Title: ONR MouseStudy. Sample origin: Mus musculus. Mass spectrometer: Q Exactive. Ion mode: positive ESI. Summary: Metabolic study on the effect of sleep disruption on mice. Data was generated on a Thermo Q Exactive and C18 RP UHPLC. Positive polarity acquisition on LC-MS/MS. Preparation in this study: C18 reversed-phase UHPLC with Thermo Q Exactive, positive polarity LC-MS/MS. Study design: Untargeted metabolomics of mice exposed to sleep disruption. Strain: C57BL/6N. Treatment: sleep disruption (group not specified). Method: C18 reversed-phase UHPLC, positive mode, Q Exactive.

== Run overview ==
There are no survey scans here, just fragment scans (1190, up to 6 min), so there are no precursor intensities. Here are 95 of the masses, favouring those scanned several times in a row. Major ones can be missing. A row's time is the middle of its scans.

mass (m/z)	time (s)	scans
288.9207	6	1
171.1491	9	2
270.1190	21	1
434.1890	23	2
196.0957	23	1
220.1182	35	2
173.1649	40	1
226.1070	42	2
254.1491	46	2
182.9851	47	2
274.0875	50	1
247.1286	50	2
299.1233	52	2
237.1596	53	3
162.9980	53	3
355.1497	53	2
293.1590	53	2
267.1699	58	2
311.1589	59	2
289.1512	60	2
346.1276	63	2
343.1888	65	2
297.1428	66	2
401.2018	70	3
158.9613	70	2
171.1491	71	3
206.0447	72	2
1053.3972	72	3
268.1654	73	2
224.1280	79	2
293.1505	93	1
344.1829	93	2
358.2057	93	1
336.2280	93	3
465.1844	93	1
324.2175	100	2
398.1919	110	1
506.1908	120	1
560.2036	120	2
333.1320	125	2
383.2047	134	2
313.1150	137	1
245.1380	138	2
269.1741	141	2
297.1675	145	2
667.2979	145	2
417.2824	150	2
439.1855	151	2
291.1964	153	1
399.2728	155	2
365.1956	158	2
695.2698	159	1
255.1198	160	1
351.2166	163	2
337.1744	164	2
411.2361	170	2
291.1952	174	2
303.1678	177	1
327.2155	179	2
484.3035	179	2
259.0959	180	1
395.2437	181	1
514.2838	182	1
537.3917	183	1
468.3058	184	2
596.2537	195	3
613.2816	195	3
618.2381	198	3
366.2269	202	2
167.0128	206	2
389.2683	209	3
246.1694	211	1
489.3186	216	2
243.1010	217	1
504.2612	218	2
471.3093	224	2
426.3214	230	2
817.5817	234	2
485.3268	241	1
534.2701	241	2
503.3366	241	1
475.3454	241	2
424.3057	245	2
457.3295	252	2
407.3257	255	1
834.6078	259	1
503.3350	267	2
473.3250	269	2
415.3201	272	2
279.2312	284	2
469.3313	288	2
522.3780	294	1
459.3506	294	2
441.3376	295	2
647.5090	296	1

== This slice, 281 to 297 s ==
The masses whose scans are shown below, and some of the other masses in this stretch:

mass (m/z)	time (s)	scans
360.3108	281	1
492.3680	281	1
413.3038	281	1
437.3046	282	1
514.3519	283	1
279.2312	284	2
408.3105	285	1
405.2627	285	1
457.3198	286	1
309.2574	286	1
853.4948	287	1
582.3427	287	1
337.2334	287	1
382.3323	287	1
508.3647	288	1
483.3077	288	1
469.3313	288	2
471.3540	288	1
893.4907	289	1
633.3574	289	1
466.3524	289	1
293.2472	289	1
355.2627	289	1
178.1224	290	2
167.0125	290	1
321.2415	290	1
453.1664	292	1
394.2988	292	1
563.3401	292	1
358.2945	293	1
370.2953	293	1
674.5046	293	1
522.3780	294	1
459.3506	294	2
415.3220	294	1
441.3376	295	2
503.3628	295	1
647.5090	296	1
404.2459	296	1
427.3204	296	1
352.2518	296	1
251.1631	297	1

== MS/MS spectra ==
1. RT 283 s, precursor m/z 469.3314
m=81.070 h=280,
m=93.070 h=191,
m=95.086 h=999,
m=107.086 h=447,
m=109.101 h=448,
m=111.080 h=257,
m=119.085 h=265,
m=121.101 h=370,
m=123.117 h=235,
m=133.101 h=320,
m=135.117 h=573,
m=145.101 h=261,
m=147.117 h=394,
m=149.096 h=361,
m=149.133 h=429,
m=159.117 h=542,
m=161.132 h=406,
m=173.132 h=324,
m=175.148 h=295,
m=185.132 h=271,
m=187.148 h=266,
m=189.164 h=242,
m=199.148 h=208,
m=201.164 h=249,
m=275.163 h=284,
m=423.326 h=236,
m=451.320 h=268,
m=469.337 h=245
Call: Composition C30H45O4+; not identified further. Likely class: Prenol lipids.
Peaks: 81.070: C6H9+; 93.070: C7H9+; 95.086: C7H11+; 107.086: C8H11+; 109.101: C8H13+; 111.080: C7H11O+; 119.085: C9H11+; 121.101: C9H13+; 123.117: C9H15+; 133.101: C10H13+; 135.117: C10H15+; 145.101: C11H13+; 147.117: C11H15+; 149.096: C10H13O+; 149.133: C11H17+; 159.117: C12H15+; 161.132: C12H17+; 173.132: C13H17+; 175.148: C13H19+; 185.132: C14H17+; 187.148: C14H19+; 189.164: C14H21+; 199.148: C15H19+; 201.164: C15H21+; 275.163: C17H23O3+ loss of C13H22O; 423.326: C29H43O2+ loss of CH2O2; 451.320: C30H43O3+ loss of H2O

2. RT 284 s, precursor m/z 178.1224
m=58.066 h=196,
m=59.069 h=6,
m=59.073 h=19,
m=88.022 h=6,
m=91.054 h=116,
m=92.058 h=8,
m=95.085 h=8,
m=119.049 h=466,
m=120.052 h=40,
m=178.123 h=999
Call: Composition C11H16NO+; not identified further. Likely class: Benzene and substituted derivatives.
Peaks: 58.066: C3H8N+ loss of C8H8O; 91.054: C7H7+ loss of C4H9NO; 119.049: C8H7O+ loss of C3H9N; 178.123: C11H16NO+ precursor
Candidates for C11H16NO [M]+, with the chance of each: 0.34 (3-formylphenyl)methyl-trimethylazanium, C[N+](C)(C)Cc1cccc(C=O)c1; 0.27 (2-formylphenyl)methyl-trimethylazanium, C[N+](C)(C)Cc1ccccc1C=O; 0.16 trimethyl(phenacyl)azanium, C[N+](C)(C)CC(=O)c1ccccc1; 0.04 (4-formylphenyl)methyl-trimethylazanium, C[N+](C)(C)Cc1ccc(C=O)cc1; 0.19 other

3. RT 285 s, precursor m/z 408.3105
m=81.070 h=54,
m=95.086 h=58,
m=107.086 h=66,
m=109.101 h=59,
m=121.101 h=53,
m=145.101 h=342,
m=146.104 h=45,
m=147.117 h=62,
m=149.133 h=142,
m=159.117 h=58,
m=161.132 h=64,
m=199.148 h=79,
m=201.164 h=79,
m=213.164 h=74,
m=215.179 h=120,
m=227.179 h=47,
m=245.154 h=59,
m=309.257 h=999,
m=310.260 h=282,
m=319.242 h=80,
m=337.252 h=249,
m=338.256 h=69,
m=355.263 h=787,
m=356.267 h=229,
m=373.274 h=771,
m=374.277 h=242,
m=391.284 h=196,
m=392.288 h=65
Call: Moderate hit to 12-Ketolithocholic acid, C1C(=O)C2(C)C(C(C)CCC(=O)O)CCC2C2CCC3CC(O)CCC3(C)C12; C24H38O4 as [M+NH4]+. The formula is firmer than the structure. Belongs to Steroids and steroid derivatives.
Peaks: 81.070: C6H9+; 95.086: C7H11+; 107.086: C8H11+; 109.101: C8H13+; 121.101: C9H13+; 145.101: C11H13+; 147.117: C11H15+; 149.133: C11H17+; 159.117: C12H15+; 161.132: C12H17+; 199.148: C15H19+; 201.164: C15H21+; 213.164: C16H21+; 215.179: C16H23+ loss of C8H19NO4; 309.257: C23H33+; 337.252: C24H33O+; 355.263: C24H35O2+ loss of 2 H2O + NH3; 373.274: C24H37O3+ loss of H2O + NH3; 391.284: C24H39O4+ loss of NH3

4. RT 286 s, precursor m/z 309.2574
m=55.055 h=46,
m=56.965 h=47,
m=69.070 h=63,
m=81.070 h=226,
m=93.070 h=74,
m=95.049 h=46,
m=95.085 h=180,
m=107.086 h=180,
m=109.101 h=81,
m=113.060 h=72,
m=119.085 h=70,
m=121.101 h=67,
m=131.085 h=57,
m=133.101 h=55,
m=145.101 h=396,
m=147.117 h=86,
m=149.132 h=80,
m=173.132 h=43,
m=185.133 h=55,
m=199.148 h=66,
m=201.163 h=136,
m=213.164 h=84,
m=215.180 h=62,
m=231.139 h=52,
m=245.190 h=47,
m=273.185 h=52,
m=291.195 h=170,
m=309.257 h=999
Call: Tentative composition C23H33+.
Peaks: 55.055: C4H7+; 69.070: C5H9+; 81.070: C6H9+; 93.070: C7H9+; 95.085: C7H11+; 107.086: C8H11+; 109.101: C8H13+; 119.085: C9H11+ loss of C14H22; 121.101: C9H13+ loss of C14H20; 131.085: C10H11+ loss of C13H22; 133.101: C10H13+ loss of C13H20; 145.101: C11H13+ loss of C12H20; 147.117: C11H15+ loss of C12H18; 149.132: C11H17+ loss of C12H16; 173.132: C13H17+ loss of C10H16; 185.133: C14H17+ loss of C9H16; 199.148: C15H19+ loss of C8H14; 201.163: C15H21+ loss of C8H12; 213.164: C16H21+ loss of C7H12; 215.180: C16H23+ loss of C7H10; 309.257: C23H33+ precursor

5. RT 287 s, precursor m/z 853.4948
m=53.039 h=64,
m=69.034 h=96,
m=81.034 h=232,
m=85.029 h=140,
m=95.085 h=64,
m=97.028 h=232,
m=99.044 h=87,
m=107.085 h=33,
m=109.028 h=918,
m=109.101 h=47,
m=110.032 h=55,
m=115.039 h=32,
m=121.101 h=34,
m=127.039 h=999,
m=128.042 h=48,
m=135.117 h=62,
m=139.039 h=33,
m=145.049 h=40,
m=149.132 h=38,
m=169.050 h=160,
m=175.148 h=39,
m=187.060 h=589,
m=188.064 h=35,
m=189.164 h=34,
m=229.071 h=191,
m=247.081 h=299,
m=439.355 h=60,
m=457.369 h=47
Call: Likely formula C45H72O15 ([M+H]+, ion C45H73O15+).
Peaks: 53.039: C4H5+; 69.034: C4H5O+; 81.034: C5H5O+; 85.029: C4H5O2+; 95.085: C7H11+; 97.028: C5H5O2+; 99.044: C5H7O2+; 109.028: C6H5O2+; 109.101: C8H13+; 127.039: C6H7O3+; 135.117: C10H15+; 145.049: C6H9O4+; 169.050: C8H9O4+; 187.060: C8H11O5+; 229.071: C10H13O6+; 247.081: C10H15O7+; 439.355: C30H47O2+; 457.369: C30H49O3+

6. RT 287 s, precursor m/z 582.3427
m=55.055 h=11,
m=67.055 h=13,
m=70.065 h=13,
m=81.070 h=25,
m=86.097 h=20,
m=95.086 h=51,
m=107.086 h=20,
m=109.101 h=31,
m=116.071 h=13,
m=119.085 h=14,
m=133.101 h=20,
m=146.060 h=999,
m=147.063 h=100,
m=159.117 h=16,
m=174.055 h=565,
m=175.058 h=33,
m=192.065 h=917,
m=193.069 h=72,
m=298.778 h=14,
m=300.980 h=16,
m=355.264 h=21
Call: Composition C34H48NO7+; not identified further. Likely class: Steroids and steroid derivatives.
Peaks: 95.086: C7H11+; 146.060: C9H8NO+; 174.055: C10H8NO2+; 192.065: C10H10NO3+

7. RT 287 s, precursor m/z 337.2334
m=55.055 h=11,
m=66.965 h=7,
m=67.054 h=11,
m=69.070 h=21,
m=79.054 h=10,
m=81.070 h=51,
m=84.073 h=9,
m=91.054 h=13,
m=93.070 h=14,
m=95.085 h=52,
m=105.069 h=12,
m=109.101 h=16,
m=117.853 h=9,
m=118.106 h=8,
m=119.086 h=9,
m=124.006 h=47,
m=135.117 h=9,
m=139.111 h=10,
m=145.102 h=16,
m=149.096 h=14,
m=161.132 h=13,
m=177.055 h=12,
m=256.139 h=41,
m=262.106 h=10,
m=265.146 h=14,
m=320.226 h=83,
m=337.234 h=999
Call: Likely formula C18H34O4 ([M+Na]+, ion C18H34NaO4+). A better scan would help confirm this.
Peaks: 55.055: C4H7+; 67.054: C5H7+; 69.070: C5H9+; 79.054: C6H7+; 81.070: C6H9+; 91.054: C7H7+; 93.070: C7H9+; 95.085: C7H11+; 105.069: C8H9+; 109.101: C8H13+; 119.086: C9H11+; 135.117: C10H15+; 139.111: C9H15O+ loss of C9H19NaO3; 145.102: C11H13+; 149.096: C10H13O+; 161.132: C12H17+; 337.234: C18H34NaO4+ precursor

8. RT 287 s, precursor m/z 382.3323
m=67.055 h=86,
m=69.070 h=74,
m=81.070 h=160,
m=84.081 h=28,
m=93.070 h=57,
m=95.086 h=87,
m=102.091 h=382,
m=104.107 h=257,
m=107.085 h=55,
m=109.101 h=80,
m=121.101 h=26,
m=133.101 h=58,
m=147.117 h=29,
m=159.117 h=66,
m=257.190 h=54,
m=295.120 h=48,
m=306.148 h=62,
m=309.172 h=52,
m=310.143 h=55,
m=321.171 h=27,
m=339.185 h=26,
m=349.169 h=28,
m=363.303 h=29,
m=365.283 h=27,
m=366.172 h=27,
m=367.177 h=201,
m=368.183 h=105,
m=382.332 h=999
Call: Tentative composition C23H44NO3+. A better scan would help confirm this.
Peaks: 67.055: C5H7+; 69.070: C5H9+; 81.070: C6H9+; 84.081: C5H10N+; 93.070: C7H9+; 95.086: C7H11+; 102.091: C5H12NO+; 104.107: C5H14NO+; 107.085: C8H11+; 109.101: C8H13+; 121.101: C9H13+; 133.101: C10H13+; 147.117: C11H15+; 159.117: C12H15+; 382.332: C23H44NO3+ precursor

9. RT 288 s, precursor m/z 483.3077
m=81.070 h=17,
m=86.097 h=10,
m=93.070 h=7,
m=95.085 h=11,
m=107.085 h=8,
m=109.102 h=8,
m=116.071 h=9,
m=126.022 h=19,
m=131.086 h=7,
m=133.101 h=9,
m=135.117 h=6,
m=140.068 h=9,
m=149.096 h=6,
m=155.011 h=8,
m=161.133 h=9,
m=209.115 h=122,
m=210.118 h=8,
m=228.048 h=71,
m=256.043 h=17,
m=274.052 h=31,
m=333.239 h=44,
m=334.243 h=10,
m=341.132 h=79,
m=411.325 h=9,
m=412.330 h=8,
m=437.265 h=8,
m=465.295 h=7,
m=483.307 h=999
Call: Likely formula C28H44O5 ([M+Na]+, ion C28H44NaO5+).

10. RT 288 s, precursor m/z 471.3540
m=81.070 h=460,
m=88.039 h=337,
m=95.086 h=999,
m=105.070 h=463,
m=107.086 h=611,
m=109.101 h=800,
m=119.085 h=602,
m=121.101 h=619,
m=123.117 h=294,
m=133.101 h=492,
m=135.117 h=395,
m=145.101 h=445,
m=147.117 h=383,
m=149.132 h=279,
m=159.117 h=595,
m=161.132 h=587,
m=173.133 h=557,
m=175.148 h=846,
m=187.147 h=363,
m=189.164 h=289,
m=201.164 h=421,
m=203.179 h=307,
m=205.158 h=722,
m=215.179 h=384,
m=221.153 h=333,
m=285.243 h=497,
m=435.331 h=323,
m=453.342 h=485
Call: Mass differences fit H2O to 453.342, 2 H2O to 435.331. By mass alone: 173.133 C13H17+, 161.132 C12H17+, 159.117 C12H15+, 149.132 C11H17+, 147.117 C11H15+, 145.101 C11H13+, 135.117 C10H15+, 133.101 C10H13+, 123.117 C9H15+, 121.101 C9H13+, 119.085 C9H11+, 109.101 C8H13+, 107.086 C8H11+, 105.070 C8H9+, 95.086 C7H11+, 88.039 C3H6NO2+, 81.070 C6H9+. Candidate ion formulas, none certain: C24H47N4O5+, score 0.40. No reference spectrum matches.

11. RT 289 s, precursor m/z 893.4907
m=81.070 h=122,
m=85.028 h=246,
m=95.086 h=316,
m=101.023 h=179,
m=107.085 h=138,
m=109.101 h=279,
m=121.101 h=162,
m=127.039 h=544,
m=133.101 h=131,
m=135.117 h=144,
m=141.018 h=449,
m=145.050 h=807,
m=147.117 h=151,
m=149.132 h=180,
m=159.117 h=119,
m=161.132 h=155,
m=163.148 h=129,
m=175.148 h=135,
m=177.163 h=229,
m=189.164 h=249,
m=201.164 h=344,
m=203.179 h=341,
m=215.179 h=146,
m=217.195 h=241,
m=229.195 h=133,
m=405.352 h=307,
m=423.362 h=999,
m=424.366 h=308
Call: Tentative composition C47H73O16+.
Peaks: 81.070: C6H9+; 85.028: C4H5O2+; 95.086: C7H11+; 101.023: C4H5O3+; 107.085: C8H11+; 109.101: C8H13+; 121.101: C9H13+; 127.039: C6H7O3+; 133.101: C10H13+; 135.117: C10H15+; 141.018: C6H5O4+; 145.050: C6H9O4+; 147.117: C11H15+; 149.132: C11H17+; 159.117: C12H15+; 161.132: C12H17+; 163.148: C12H19+; 175.148: C13H19+; 177.163: C13H21+; 189.164: C14H21+; 201.164: C15H21+; 203.179: C15H23+; 215.179: C16H23+; 217.195: C16H25+; 229.195: C17H25+; 405.352: C30H45+; 423.362: C30H47O+

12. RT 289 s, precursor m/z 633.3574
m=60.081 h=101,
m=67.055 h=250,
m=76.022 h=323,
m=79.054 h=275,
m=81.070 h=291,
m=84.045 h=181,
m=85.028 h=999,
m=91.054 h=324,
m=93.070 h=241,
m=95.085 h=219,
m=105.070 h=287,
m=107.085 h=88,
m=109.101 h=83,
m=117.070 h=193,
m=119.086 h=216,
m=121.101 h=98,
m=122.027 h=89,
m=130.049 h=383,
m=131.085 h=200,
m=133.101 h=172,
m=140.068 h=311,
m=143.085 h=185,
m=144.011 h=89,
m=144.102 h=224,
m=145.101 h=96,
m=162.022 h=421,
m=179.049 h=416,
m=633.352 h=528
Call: By mass alone: 145.101 C11H13+, 143.085 C11H11+, 133.101 C10H13+, 131.085 C10H11+, 130.049 C5H8NO3+, 121.101 C9H13+, 119.086 C9H11+, 117.070 C9H9+, 109.101 C8H13+, 107.085 C8H11+, 105.070 C8H9+, 95.085 C7H11+, 93.070 C7H9+, 91.054 C7H7+, 85.028 C4H5O2+, 84.045 C4H6NO+, 81.070 C6H9+, 79.054 C6H7+, 67.055 C5H7+, 60.081 C3H10N+. Commonly read as 91.054 (benzyl or tropylium), 85.028 (the acylcarnitine marker), 84.045 (glutamate or glutamine fragment), though other structures fit. No confident formula. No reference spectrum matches.

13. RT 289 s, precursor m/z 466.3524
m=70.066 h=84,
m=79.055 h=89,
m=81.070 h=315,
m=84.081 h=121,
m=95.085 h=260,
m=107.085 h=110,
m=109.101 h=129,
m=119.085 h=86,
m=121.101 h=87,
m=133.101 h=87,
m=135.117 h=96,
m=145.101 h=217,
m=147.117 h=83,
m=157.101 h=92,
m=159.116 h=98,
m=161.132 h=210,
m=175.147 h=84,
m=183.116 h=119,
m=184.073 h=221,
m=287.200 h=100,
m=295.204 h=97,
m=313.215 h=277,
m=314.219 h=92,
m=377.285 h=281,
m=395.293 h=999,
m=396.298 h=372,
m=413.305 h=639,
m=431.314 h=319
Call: Likely formula C27H44O5 ([M+NH4]+, ion C27H48NO5+). Likely class: Steroids and steroid derivatives.
Peaks: 79.055: C6H7+; 81.070: C6H9+; 95.085: C7H11+; 107.085: C8H11+; 109.101: C8H13+; 119.085: C9H11+; 121.101: C9H13+; 133.101: C10H13+; 135.117: C10H15+; 145.101: C11H13+; 147.117: C11H15+; 157.101: C12H13+; 159.116: C12H15+; 161.132: C12H17+; 175.147: C13H19+; 183.116: C14H15+; 377.285: C27H37O+; 395.293: C27H39O2+; 413.305: C27H41O3+ loss of 2 H2O + NH3; 431.314: C27H43O4+ loss of H2O + NH3
Candidates for C27H44O5 [M+NH4]+, with the chance of each: 0.34 CC(C)CC1(O)CC(C)C2C1C(=O)C1C3C(O)C(O)C4CC(O)CCC4(C)C3CCC12C; 0.13 CC(C)(O)CC=CC(C)(O)C1CCC2(O)C3=CCC4CC(O)C(O)CC4(C)C3CCC12C; 0.08 7beta,12alpha-Dihydroxy-3-oxo-5beta-cholestan-26-oic acid, CC(CCCC(C)C1CCC2C3C(O)CC4CC(=O)CCC4(C)C3CC(O)C12C)C(=O)O; 0.04 CC(C)(O)C=CCC(C)(O)C1C(O)CC2C3CC=C4CC(O)CCC4(C)C3CC(O)C21C; 0.04 C=C(C)C(O)CCC(C)(O)C1C(O)CC2C3CC=C4CC(O)CCC4(C)C3CC(O)C21C; 0.37 other

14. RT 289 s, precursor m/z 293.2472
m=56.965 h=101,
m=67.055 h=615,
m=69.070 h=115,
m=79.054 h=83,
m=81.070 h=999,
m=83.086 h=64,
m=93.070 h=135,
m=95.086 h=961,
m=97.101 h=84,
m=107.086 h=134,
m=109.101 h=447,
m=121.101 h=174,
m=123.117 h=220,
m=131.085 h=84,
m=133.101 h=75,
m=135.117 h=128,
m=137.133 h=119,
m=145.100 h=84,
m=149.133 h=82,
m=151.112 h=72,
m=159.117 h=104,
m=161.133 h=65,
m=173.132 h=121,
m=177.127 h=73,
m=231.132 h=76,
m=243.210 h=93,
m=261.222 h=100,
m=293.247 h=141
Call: Tentatively the lipid FA 18:3 methyl ester (C19H32O2, [M+H]+).
Peaks: 67.055: C5H7+; 69.070: C5H9+; 79.054: C6H7+; 81.070: C6H9+; 83.086: C6H11+; 93.070: C7H9+; 95.086: C7H11+ loss of C12H22O2; 97.101: C7H13+ loss of C12H20O2; 107.086: C8H11+ loss of C11H22O2; 109.101: C8H13+ loss of C11H20O2; 121.101: C9H13+ loss of C10H20O2; 123.117: C9H15+ loss of C10H18O2; 131.085: C10H11+; 133.101: C10H13+ loss of C9H20O2; 135.117: C10H15+ loss of C9H18O2; 137.133: C10H17+ loss of C9H16O2; 145.100: C11H13+; 149.133: C11H17+ loss of C8H16O2; 151.112: C10H15O+ loss of C9H18O; 159.117: C12H15+; 161.133: C12H17+ loss of C7H16O2; 177.127: C12H17O+ loss of C7H16O; 243.210: C18H27+; 261.222: C18H29O+ loss of CH4O; 293.247: C19H33O2+ precursor

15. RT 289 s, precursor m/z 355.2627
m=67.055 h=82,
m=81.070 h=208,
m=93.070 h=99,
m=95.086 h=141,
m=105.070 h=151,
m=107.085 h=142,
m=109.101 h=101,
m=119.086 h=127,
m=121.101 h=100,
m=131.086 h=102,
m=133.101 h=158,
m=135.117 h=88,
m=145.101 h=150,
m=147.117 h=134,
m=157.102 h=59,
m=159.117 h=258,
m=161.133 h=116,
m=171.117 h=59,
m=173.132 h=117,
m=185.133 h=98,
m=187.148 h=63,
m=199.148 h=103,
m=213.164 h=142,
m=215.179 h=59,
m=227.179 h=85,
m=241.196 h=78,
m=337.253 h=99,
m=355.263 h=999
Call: Comes out with scan 3, and together they fit one molecule, C24H38O4, as [M+NH4]+ there and [M+H-2H2O]+ here. The ion is then C24H35O2+.
Peaks: 67.055: C5H7+; 81.070: C6H9+; 93.070: C7H9+; 95.086: C7H11+; 105.070: C8H9+; 107.085: C8H11+; 109.101: C8H13+; 119.086: C9H11+; 121.101: C9H13+; 131.086: C10H11+; 133.101: C10H13+; 135.117: C10H15+; 145.101: C11H13+; 147.117: C11H15+; 157.102: C12H13+ loss of C12H22O2; 159.117: C12H15+ loss of C12H20O2; 161.133: C12H17+ loss of C12H18O2; 171.117: C13H15+ loss of C11H20O2; 173.132: C13H17+ loss of C11H18O2; 185.133: C14H17+ loss of C10H18O2; 187.148: C14H19+ loss of C10H16O2; 199.148: C15H19+ loss of C9H16O2; 213.164: C16H21+ loss of C8H14O2; 215.179: C16H23+ loss of C8H12O2; 227.179: C17H23+ loss of C7H12O2; 241.196: C18H25+ loss of C6H10O2; 337.253: C24H33O+ loss of H2O; 355.263: C24H35O2+ precursor

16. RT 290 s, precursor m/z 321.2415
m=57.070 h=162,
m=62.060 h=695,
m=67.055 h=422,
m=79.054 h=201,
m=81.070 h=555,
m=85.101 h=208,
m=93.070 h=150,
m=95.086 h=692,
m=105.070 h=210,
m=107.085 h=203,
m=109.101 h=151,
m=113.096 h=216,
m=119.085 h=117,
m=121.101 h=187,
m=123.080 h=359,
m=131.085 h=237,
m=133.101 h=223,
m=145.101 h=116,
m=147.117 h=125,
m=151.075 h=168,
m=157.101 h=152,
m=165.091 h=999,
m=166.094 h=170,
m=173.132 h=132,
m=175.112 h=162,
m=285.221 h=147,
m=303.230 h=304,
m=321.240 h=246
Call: Composition C20H33O3+; not identified further.
Peaks: 57.070: C4H9+; 67.055: C5H7+; 79.054: C6H7+; 81.070: C6H9+; 85.101: C6H13+; 93.070: C7H9+; 95.086: C7H11+; 105.070: C8H9+; 107.085: C8H11+; 109.101: C8H13+; 113.096: C7H13O+; 119.085: C9H11+; 121.101: C9H13+; 123.080: C8H11O+ loss of C12H22O2; 131.085: C10H11+ loss of C10H22O3; 133.101: C10H13+ loss of C10H20O3; 145.101: C11H13+ loss of C9H20O3; 147.117: C11H15+ loss of C9H18O3; 151.075: C9H11O2+ loss of C11H22O; 157.101: C12H13+; 165.091: C10H13O2+ loss of C10H20O; 173.132: C13H17+ loss of C7H16O3; 175.112: C12H15O+ loss of C8H18O2; 285.221: C20H29O+ loss of 2 H2O; 303.230: C20H31O2+ loss of H2O; 321.240: C20H33O3+ precursor

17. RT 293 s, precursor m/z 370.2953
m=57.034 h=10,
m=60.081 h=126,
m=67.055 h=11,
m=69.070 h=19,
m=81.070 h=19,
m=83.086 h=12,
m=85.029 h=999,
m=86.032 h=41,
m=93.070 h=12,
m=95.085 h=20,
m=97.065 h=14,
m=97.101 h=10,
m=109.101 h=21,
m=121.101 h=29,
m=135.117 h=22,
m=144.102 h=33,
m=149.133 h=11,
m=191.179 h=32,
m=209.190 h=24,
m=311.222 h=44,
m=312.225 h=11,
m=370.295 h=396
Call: CAR 14:1, C21H39NO4, [M+H]+; acylcarnitine by its class-specific fragments. The chain is known only by its carbons and double bonds.
Peaks: 60.081: C3H10N+; 85.029: C4H5O2+; 311.222: C18H31O4+ loss of C3H9N; 370.295: C21H40NO4+ precursor

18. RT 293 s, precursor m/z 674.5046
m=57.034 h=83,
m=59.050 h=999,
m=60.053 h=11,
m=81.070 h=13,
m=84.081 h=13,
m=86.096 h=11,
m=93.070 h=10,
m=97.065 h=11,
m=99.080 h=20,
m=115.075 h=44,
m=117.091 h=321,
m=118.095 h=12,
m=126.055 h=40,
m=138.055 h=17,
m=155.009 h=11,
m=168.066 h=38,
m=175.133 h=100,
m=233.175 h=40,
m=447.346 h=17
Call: [M+NH4]+ of C33H68O12: PPG (11), CC(O)COC(C)COC(C)COC(C)COC(C)COC(C)COC(C)COC(C)COC(C)COC(C)COC(C)CO. Likely class: Organooxygen compounds.
Peaks: 57.034: C3H5O+; 59.050: C3H7O+; 115.075: C6H11O2+; 117.091: C6H13O2+; 175.133: C9H19O3+; 233.175: C12H25O4+
Candidates for C33H68O12 [M+NH4]+, with the chance of each: 0.94 PPG (11), CC(O)COC(C)COC(C)COC(C)COC(C)COC(C)COC(C)COC(C)COC(C)COC(C)COC(C)CO; 0.06 other

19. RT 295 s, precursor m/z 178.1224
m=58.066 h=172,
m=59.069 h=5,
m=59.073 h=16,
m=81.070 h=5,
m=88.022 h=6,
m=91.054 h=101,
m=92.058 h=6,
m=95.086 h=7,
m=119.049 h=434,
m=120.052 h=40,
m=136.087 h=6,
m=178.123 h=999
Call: Composition C11H16NO+; not identified further. Likely class: Benzene and substituted derivatives.
Peaks: 58.066: C3H8N+ loss of C8H8O; 91.054: C7H7+ loss of C4H9NO; 119.049: C8H7O+ loss of C3H9N; 178.123: C11H16NO+ precursor
Candidates for C11H16NO [M]+, with the chance of each: 0.34 (3-formylphenyl)methyl-trimethylazanium, C[N+](C)(C)Cc1cccc(C=O)c1; 0.27 (2-formylphenyl)methyl-trimethylazanium, C[N+](C)(C)Cc1ccccc1C=O; 0.16 trimethyl(phenacyl)azanium, C[N+](C)(C)CC(=O)c1ccccc1; 0.04 (4-formylphenyl)methyl-trimethylazanium, C[N+](C)(C)Cc1ccc(C=O)cc1; 0.19 other

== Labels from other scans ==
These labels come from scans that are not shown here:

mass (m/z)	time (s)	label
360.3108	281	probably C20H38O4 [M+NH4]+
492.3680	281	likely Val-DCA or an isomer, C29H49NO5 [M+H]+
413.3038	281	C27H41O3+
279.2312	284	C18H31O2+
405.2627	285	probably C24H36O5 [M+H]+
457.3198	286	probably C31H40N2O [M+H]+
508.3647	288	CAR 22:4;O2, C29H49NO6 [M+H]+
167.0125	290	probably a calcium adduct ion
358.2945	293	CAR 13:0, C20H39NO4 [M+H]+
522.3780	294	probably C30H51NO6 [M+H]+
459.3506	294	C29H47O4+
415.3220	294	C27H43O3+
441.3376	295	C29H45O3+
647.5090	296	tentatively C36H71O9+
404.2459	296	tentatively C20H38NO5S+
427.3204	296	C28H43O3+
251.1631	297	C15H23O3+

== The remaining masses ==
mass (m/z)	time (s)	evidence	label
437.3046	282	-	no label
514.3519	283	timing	probably [M+Na]+ of the molecule that gives 492.3680 (likely Val-DCA or an isomer)
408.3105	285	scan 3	tentatively 12-Ketolithocholic acid or an isomer, C24H38O4 [M+NH4]+
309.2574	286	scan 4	tentatively C23H33+
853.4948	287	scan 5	probably C45H72O15 [M+H]+
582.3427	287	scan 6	C34H48NO7+
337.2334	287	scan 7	probably C18H34O4 [M+Na]+
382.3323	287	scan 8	tentatively C23H44NO3+
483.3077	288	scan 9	probably C28H44O5 [M+Na]+
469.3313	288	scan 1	C30H45O4+
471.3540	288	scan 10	no label
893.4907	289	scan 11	tentatively C47H73O16+
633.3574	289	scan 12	no label
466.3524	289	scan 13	probably C27H44O5 [M+NH4]+
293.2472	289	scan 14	tentatively FA 18:3 methyl ester, C19H32O2 [M+H]+
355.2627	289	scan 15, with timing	probably [M+H-2H2O]+ of the molecule that gives 408.3105 (tentatively 12-Ketolithocholic acid or an isomer)
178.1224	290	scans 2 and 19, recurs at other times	C11H16NO+ (perhaps background, or a peak's tail)
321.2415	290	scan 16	C20H33O3+
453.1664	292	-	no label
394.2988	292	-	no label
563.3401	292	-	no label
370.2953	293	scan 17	CAR 14:1, C21H39NO4 [M+H]+
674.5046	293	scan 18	PPG (11), C33H68O12 [M+NH4]+, usually a lab contaminant
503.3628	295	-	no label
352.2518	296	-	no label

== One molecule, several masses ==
- At 281 s, 2 masses probably come from one molecule, likely Val-DCA or an isomer (C29H49NO5): 492.3680 [M+H]+ and 514.3519 [M+Na]+.
- At 285 s, 2 masses probably come from one molecule, tentatively 12-Ketolithocholic acid or an isomer (C24H38O4): 408.3105 [M+NH4]+ and 355.2627 [M+H-2H2O]+.